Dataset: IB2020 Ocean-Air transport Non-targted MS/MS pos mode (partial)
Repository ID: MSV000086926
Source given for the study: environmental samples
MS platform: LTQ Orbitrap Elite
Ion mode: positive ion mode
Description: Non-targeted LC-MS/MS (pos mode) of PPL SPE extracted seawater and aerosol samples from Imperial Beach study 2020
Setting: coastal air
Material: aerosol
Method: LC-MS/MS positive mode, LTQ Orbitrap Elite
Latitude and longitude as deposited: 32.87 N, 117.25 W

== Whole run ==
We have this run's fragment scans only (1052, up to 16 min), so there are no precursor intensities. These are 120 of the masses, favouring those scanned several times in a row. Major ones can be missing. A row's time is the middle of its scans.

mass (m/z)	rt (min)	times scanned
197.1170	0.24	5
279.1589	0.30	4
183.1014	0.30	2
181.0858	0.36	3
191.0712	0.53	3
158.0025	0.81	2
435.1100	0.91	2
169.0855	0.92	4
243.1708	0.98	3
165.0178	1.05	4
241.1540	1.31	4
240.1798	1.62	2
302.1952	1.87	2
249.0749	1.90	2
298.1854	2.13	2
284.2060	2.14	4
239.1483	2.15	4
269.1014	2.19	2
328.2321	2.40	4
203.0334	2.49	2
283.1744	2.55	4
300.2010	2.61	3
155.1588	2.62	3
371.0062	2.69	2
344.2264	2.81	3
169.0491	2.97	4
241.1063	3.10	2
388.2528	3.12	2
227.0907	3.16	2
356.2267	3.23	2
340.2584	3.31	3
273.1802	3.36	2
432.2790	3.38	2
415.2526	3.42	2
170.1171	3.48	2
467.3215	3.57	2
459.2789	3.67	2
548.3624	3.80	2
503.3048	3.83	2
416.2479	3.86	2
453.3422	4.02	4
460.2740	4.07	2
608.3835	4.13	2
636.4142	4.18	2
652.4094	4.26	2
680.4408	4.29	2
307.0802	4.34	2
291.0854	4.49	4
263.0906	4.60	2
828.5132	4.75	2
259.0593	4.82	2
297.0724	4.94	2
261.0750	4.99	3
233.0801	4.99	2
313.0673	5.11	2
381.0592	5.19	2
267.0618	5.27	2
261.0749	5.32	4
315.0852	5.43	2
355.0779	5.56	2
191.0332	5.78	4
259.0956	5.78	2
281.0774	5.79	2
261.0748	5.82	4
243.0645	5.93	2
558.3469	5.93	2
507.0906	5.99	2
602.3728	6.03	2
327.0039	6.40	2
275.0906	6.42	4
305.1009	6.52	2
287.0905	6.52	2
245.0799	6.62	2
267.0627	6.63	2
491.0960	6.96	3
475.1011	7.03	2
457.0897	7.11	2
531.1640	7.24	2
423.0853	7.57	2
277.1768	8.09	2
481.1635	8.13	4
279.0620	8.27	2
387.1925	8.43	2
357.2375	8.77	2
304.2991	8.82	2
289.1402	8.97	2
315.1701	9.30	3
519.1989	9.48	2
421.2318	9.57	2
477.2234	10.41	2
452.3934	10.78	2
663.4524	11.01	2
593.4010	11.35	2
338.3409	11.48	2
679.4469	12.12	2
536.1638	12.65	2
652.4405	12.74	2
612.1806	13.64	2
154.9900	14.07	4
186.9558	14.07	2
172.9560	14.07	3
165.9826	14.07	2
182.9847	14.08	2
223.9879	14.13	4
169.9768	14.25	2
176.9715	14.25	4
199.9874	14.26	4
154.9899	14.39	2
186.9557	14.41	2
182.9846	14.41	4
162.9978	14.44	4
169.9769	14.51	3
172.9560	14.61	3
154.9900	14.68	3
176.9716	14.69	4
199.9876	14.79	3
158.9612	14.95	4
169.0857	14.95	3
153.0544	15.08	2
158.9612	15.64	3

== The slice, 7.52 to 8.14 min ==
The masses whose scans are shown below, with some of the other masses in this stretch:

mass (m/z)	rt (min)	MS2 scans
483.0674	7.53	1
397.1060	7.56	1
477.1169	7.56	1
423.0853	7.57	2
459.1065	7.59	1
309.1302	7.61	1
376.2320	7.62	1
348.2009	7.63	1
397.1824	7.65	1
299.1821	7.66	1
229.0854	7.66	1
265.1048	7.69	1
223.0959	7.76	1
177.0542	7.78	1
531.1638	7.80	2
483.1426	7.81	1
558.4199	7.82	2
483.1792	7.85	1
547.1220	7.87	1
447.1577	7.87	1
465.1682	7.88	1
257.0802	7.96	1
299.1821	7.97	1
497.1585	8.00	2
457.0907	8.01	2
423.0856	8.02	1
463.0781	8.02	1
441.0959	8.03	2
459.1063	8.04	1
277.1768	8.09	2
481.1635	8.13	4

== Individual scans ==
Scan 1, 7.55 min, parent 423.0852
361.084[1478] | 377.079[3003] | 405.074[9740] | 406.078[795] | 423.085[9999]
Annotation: Tentative composition C26H15O6+. Confidence 0.67.
Assigned peaks: 361.084 = C25H13O3+ (CH2O3 lost); 377.079 = C25H13O4+ (CH2O2 lost); 423.085 = C26H15O6+ precursor

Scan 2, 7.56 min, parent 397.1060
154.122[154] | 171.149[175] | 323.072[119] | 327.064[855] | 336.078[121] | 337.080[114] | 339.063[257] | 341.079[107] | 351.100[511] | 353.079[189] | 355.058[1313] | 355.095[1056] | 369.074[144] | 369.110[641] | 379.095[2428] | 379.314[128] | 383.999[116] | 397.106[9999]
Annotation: Tentative composition C25H17O5+. Confidence 0.81.
Assigned peaks: 327.064 = C21H11O4+ (C4H6O lost); 341.079 = C22H13O4+ (C3H4O lost); 351.100 = C24H15O3+ (CH2O2 lost); 353.079 = C23H13O4+ (C2H4O lost); 355.095 = C23H15O4+ (C2H2O lost); 369.074 = C23H13O5+ (C2H4 lost); 369.110 = C24H17O4+ (CO lost); 379.095 = C25H15O4+ (H2O lost); 397.106 = C25H17O5+ precursor

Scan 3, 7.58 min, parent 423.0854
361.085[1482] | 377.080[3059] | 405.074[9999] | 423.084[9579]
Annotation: Tentative composition C26H15O6+. Confidence 0.67.
Assigned peaks: 361.085 = C25H13O3+ (CH2O3 lost); 377.080 = C25H13O4+ (CH2O2 lost); 423.084 = C26H15O6+ precursor

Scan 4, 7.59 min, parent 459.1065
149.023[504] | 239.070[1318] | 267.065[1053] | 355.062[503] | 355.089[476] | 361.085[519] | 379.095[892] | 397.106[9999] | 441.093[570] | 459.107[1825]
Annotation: Ion C26H19O8+, likely [M+H]+ of C26H18O8; structure open. Confidence 0.84.
Assigned peaks: 149.023 = C8H5O3+; 239.070 = C15H11O3+; 267.065 = C16H11O4+; 361.085 = C25H13O3+; 379.095 = C25H15O4+ (CH4O4 lost); 397.106 = C25H17O5+ (CH2O3 lost); 459.107 = C26H19O8+ precursor

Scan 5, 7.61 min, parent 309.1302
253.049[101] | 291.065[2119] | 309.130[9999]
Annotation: Tentative composition C14H22NaO6+. This ion alone may not settle the call.

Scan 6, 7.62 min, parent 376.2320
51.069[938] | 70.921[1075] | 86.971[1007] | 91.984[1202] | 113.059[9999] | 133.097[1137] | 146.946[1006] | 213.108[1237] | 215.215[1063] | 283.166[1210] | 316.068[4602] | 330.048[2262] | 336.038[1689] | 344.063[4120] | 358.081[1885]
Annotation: Fragments with one fitting formula: 133.097 C5H13N2O2+, 113.059 C6H9O2+.

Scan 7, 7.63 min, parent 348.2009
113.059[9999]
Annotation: Tentative composition C16H30NO7+. Confidence 0.89. Class: Carboxylic acids and derivatives.
Assigned peaks: 113.059 = C6H9O2+

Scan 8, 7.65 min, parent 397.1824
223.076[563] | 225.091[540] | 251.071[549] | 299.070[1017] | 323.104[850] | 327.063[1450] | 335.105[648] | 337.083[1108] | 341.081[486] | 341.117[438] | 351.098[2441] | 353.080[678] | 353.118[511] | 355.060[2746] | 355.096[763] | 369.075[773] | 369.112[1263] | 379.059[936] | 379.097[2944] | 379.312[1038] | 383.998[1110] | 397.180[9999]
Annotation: Tentative composition C18H30NaO8+. A better scan would help confirm this.

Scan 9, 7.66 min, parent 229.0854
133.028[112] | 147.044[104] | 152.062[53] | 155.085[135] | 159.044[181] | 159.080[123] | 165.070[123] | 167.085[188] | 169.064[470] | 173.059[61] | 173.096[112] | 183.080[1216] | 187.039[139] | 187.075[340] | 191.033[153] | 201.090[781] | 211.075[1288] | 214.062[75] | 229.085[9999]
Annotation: Ion C14H13O3+, likely [M+H]+ of C14H12O3; structure open. Confidence 0.76.
Assigned peaks: 133.028 = C8H5O2+ (C6H8O lost); 147.044 = C9H7O2+ (C5H6O lost); 155.085 = C12H11+ (C2H2O3 lost); 159.044 = C10H7O2+ (C4H6O lost); 159.080 = C11H11O+ (C3H2O2 lost); 165.070 = C13H9+ (CH2O2 + H2O lost); 167.085 = C13H11+ (CH2O3 lost); 169.064 = C12H9O+ (C2H4O2 lost); 173.059 = C11H9O2+ (C3H4O lost); 173.096 = C12H13O+ (C2O2 lost); 183.080 = C13H11O+ (CH2O2 lost); 187.039 = C11H7O3+ (C3H6 lost); 187.075 = C12H11O2+ (C2H2O lost); 201.090 = C13H13O2+ (CO lost); 211.075 = C14H11O2+ (H2O lost); 229.085 = C14H13O3+ precursor

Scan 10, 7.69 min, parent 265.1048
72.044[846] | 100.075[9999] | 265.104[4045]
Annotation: Fragments with one fitting formula: 100.075 C5H10NO+, 72.044 C3H6NO+.

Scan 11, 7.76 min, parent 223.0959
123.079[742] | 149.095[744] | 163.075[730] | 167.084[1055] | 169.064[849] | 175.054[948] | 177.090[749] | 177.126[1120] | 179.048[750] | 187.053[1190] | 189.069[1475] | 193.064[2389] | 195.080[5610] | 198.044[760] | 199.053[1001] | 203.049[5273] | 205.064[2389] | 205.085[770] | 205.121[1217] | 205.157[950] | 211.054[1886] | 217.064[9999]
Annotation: The ion is C12H15O4+. A better scan would help confirm this.

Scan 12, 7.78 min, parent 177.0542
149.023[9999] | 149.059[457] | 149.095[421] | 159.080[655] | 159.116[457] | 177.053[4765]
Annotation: [M+H-H2O]+ of C10H10O4; best candidate, uncertain: Monoethyl phthalate, CCOC(=O)c1ccccc1C(=O)O. Confidence 0.65.
Ranked candidates for C10H10O4 [M+H-H2O]+: Monoethyl phthalate, CCOC(=O)c1ccccc1C(=O)O: 0.65; not listed: 0.35
Assigned peaks: 149.023 = C8H5O3+ (C2H4 lost); 149.059 = C9H9O2+ (CO lost); 177.053 = C10H9O3+ precursor

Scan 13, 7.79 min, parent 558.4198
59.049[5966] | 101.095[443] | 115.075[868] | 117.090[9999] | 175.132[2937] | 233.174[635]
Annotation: PPG (9), CC(O)COC(C)COC(C)COC(C)COC(C)COC(C)COC(C)COC(C)COC(C)CO; C27H56O10, [M+NH4]+. No standard was run. Confidence 0.95. Class: Organooxygen compounds.
Ranked candidates for C27H56O10 [M+NH4]+: PPG (9), CC(O)COC(C)COC(C)COC(C)COC(C)COC(C)COC(C)COC(C)COC(C)CO: 0.95; not listed: 0.05
Assigned peaks: 59.049 = C3H7O+; 101.095 = C6H13O+; 115.075 = C6H11O2+; 117.090 = C6H13O2+; 175.132 = C9H19O3+; 233.174 = C12H25O4+

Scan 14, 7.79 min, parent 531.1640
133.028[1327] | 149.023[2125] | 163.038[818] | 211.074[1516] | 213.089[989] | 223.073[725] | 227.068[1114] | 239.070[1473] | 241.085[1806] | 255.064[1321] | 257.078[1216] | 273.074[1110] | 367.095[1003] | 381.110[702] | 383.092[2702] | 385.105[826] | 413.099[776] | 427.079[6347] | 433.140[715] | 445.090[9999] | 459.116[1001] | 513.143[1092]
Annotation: Tentative composition C30H27O9+. Confidence 0.58.
Assigned peaks: 133.028 = C8H5O2+; 149.023 = C8H5O3+; 163.038 = C9H7O3+; 211.074 = C14H11O2+; 227.068 = C14H11O3+; 239.070 = C15H11O3+; 241.085 = C15H13O3+; 255.064 = C15H11O4+; 273.074 = C15H13O5+; 367.095 = C24H15O4+; 381.110 = C25H17O4+; 385.105 = C24H17O5+; 413.099 = C25H17O6+; 427.079 = C25H15O7+; 433.140 = C29H21O4+; 445.090 = C25H17O8+ (C5H10O lost)

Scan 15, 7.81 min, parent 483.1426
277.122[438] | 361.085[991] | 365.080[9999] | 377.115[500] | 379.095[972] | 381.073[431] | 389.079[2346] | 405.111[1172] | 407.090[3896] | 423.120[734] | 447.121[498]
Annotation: Tentative composition C29H23O7+. Confidence 0.79.
Assigned peaks: 277.122 = C19H17O2+; 361.085 = C25H13O3+; 365.080 = C24H13O4+; 377.115 = C26H17O3+; 379.095 = C25H15O4+; 405.111 = C27H17O4+ (C2H6O3 lost); 407.090 = C26H15O5+ (C3H8O2 lost); 423.120 = C27H19O5+ (C2H4O2 lost); 447.121 = C29H19O5+ (2 H2O lost)

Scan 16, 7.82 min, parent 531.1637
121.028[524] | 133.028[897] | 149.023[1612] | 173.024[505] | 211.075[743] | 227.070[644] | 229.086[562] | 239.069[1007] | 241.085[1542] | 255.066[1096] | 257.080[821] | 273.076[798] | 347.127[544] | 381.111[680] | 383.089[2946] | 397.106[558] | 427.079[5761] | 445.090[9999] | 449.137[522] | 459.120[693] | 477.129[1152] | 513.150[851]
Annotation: Tentative composition C30H27O9+. Confidence 0.58.
Assigned peaks: 121.028 = C7H5O2+; 133.028 = C8H5O2+; 149.023 = C8H5O3+; 211.075 = C14H11O2+; 227.070 = C14H11O3+; 239.069 = C15H11O3+; 241.085 = C15H13O3+; 257.080 = C15H13O4+; 273.076 = C15H13O5+; 347.127 = C22H19O4+; 381.111 = C25H17O4+; 383.089 = C24H15O5+; 397.106 = C25H17O5+; 427.079 = C25H15O7+; 445.090 = C25H17O8+ (C5H10O lost); 449.137 = C29H21O5+; 459.120 = C30H19O5+

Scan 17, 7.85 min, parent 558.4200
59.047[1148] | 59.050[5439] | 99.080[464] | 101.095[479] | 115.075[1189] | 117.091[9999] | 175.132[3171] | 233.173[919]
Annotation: [M+NH4]+ of C27H56O10; best candidate, uncertain: PPG (9), CC(O)COC(C)COC(C)COC(C)COC(C)COC(C)COC(C)COC(C)COC(C)CO. Confidence 0.70.
Ranked candidates for C27H56O10 [M+NH4]+: PPG (9), CC(O)COC(C)COC(C)COC(C)COC(C)COC(C)COC(C)COC(C)COC(C)CO: 0.70; not listed: 0.30
Assigned peaks: 59.050 = C3H7O+; 99.080 = C6H11O+; 101.095 = C6H13O+; 115.075 = C6H11O2+; 117.091 = C6H13O2+; 175.132 = C9H19O3+; 233.173 = C12H25O4+

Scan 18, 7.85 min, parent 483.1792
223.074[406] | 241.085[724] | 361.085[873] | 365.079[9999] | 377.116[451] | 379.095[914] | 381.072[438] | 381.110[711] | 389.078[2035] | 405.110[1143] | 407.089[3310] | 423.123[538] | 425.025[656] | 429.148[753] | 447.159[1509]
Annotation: Tentative composition C30H27O6+. This ion alone may not settle the call. Confidence 0.88.
Assigned peaks: 223.074 = C15H11O2+; 241.085 = C15H13O3+; 365.079 = C24H13O4+; 377.116 = C26H17O3+; 379.095 = C25H15O4+; 381.110 = C25H17O4+; 405.110 = C27H17O4+; 429.148 = C30H21O3+ (3 H2O lost)

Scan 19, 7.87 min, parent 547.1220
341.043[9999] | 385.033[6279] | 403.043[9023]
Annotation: Tentative composition C29H23O11+. Confidence 0.63.

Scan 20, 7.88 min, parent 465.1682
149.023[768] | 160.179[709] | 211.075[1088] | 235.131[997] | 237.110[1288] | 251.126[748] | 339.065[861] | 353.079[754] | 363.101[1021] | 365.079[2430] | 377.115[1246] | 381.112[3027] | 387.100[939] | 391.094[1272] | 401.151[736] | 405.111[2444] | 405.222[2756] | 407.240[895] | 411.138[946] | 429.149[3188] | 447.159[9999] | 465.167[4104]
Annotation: Ion C30H25O5+, likely [M+H]+ of C30H24O5; structure open. Confidence 0.73.
Assigned peaks: 149.023 = C8H5O3+; 211.075 = C14H11O2+; 353.079 = C23H13O4+; 363.101 = C25H15O3+; 365.079 = C24H13O4+; 377.115 = C26H17O3+ (C4H8O2 lost); 387.100 = C27H15O3+; 391.094 = C26H15O4+ (C4H10O lost); 401.151 = C29H21O2+ (CH2O2 + H2O lost); 405.111 = C27H17O4+ (C3H8O lost); 447.159 = C30H23O4+ (H2O lost); 465.167 = C30H25O5+ precursor

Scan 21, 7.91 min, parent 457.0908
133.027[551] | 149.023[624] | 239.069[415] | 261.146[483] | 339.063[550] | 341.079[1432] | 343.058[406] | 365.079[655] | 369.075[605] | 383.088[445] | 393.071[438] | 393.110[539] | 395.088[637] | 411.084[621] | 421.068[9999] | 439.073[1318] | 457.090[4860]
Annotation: Tentative composition C26H17O8+. Confidence 0.83.
Assigned peaks: 133.027 = C8H5O2+; 149.023 = C8H5O3+; 239.069 = C15H11O3+; 341.079 = C22H13O4+; 343.058 = C21H11O5+; 365.079 = C24H13O4+ (C2H4O4 lost); 369.075 = C23H13O5+ (C3H4O3 lost); 411.084 = C25H15O6+ (CH2O2 lost); 457.090 = C26H17O8+ precursor

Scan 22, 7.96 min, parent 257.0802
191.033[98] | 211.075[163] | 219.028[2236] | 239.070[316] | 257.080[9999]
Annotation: Tentative composition C15H13O4+.

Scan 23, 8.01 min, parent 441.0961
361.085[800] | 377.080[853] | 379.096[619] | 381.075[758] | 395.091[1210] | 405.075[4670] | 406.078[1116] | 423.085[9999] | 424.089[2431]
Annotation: Tentative composition C26H17O7+. This ion alone may not settle the call. Confidence 0.89.
Assigned peaks: 361.085 = C25H13O3+ (CH4O4 lost); 377.080 = C25H13O4+ (CH2O2 + H2O lost); 379.096 = C25H15O4+ (CH2O3 lost); 381.075 = C24H13O5+ (C2H4O2 lost); 395.091 = C25H15O5+ (CH2O2 lost); 423.085 = C26H15O6+ (H2O lost)

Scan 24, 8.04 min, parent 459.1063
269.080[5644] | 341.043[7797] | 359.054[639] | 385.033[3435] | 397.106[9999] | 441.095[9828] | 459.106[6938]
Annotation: The ion is C26H19O8+. Confidence 0.96.
Assigned peaks: 269.080 = C16H13O4+; 359.054 = C21H11O6+; 397.106 = C25H17O5+ (CH2O3 lost); 441.095 = C26H17O7+ (H2O lost); 459.106 = C26H19O8+ precursor

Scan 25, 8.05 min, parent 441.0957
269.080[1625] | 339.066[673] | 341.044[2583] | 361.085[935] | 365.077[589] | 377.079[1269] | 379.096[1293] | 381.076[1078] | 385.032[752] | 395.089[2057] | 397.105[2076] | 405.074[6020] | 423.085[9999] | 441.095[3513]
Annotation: The ion is C26H17O7+. This ion alone may not settle the call. Confidence 0.94.
Assigned peaks: 361.085 = C25H13O3+ (CH4O4 lost); 377.079 = C25H13O4+ (CH2O2 + H2O lost); 379.096 = C25H15O4+ (CH2O3 lost); 395.089 = C25H15O5+ (CH2O2 lost); 397.105 = C25H17O5+ (CO2 lost); 423.085 = C26H15O6+ (H2O lost); 441.095 = C26H17O7+ precursor

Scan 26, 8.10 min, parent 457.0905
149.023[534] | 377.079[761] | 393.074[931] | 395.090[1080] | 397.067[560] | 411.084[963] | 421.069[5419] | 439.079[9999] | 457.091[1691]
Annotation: The ion is C26H17O8+. Confidence 0.99.
Assigned peaks: 149.023 = C8H5O3+; 377.079 = C25H13O4+ (CH4O4 lost); 393.074 = C25H13O5+ (CH2O2 + H2O lost); 395.090 = C25H15O5+ (CH2O3 lost); 411.084 = C25H15O6+ (CH2O2 lost); 439.079 = C26H15O7+ (H2O lost); 457.091 = C26H17O8+ precursor

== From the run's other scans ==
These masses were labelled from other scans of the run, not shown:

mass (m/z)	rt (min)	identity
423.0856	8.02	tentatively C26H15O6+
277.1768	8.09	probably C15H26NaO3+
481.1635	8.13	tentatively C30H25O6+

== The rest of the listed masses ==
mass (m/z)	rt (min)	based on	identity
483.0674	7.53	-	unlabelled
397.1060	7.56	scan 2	tentatively C25H17O5+
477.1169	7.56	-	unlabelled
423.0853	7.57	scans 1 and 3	tentatively C26H15O6+
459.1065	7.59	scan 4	probably C26H18O8 [M+H]+
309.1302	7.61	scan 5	tentatively C14H22NaO6+
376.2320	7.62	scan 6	unlabelled
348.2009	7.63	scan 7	tentatively C16H30NO7+
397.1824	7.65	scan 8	tentatively C18H30NaO8+
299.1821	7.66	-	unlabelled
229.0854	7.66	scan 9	probably C14H12O3 [M+H]+
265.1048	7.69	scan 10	unlabelled
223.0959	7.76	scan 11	probably C12H15O4+
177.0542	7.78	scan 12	tentatively Monoethyl phthalate, C10H10O4 [M+H-H2O]+, usually a lab contaminant
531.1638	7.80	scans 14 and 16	tentatively C30H27O9+
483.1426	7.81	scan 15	tentatively C29H23O7+
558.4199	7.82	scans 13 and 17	PPG (9), C27H56O10 [M+NH4]+, usually a lab contaminant
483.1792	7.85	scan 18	tentatively C30H27O6+
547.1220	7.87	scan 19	tentatively C29H23O11+
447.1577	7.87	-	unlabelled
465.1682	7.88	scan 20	probably C30H24O5 [M+H]+
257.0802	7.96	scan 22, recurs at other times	tentatively C15H13O4+ (perhaps background, or a peak's tail)
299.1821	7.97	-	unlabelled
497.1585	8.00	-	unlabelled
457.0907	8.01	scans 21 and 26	tentatively C26H17O8+
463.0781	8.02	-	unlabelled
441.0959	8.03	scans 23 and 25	tentatively C26H17O7+
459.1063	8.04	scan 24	C26H19O8+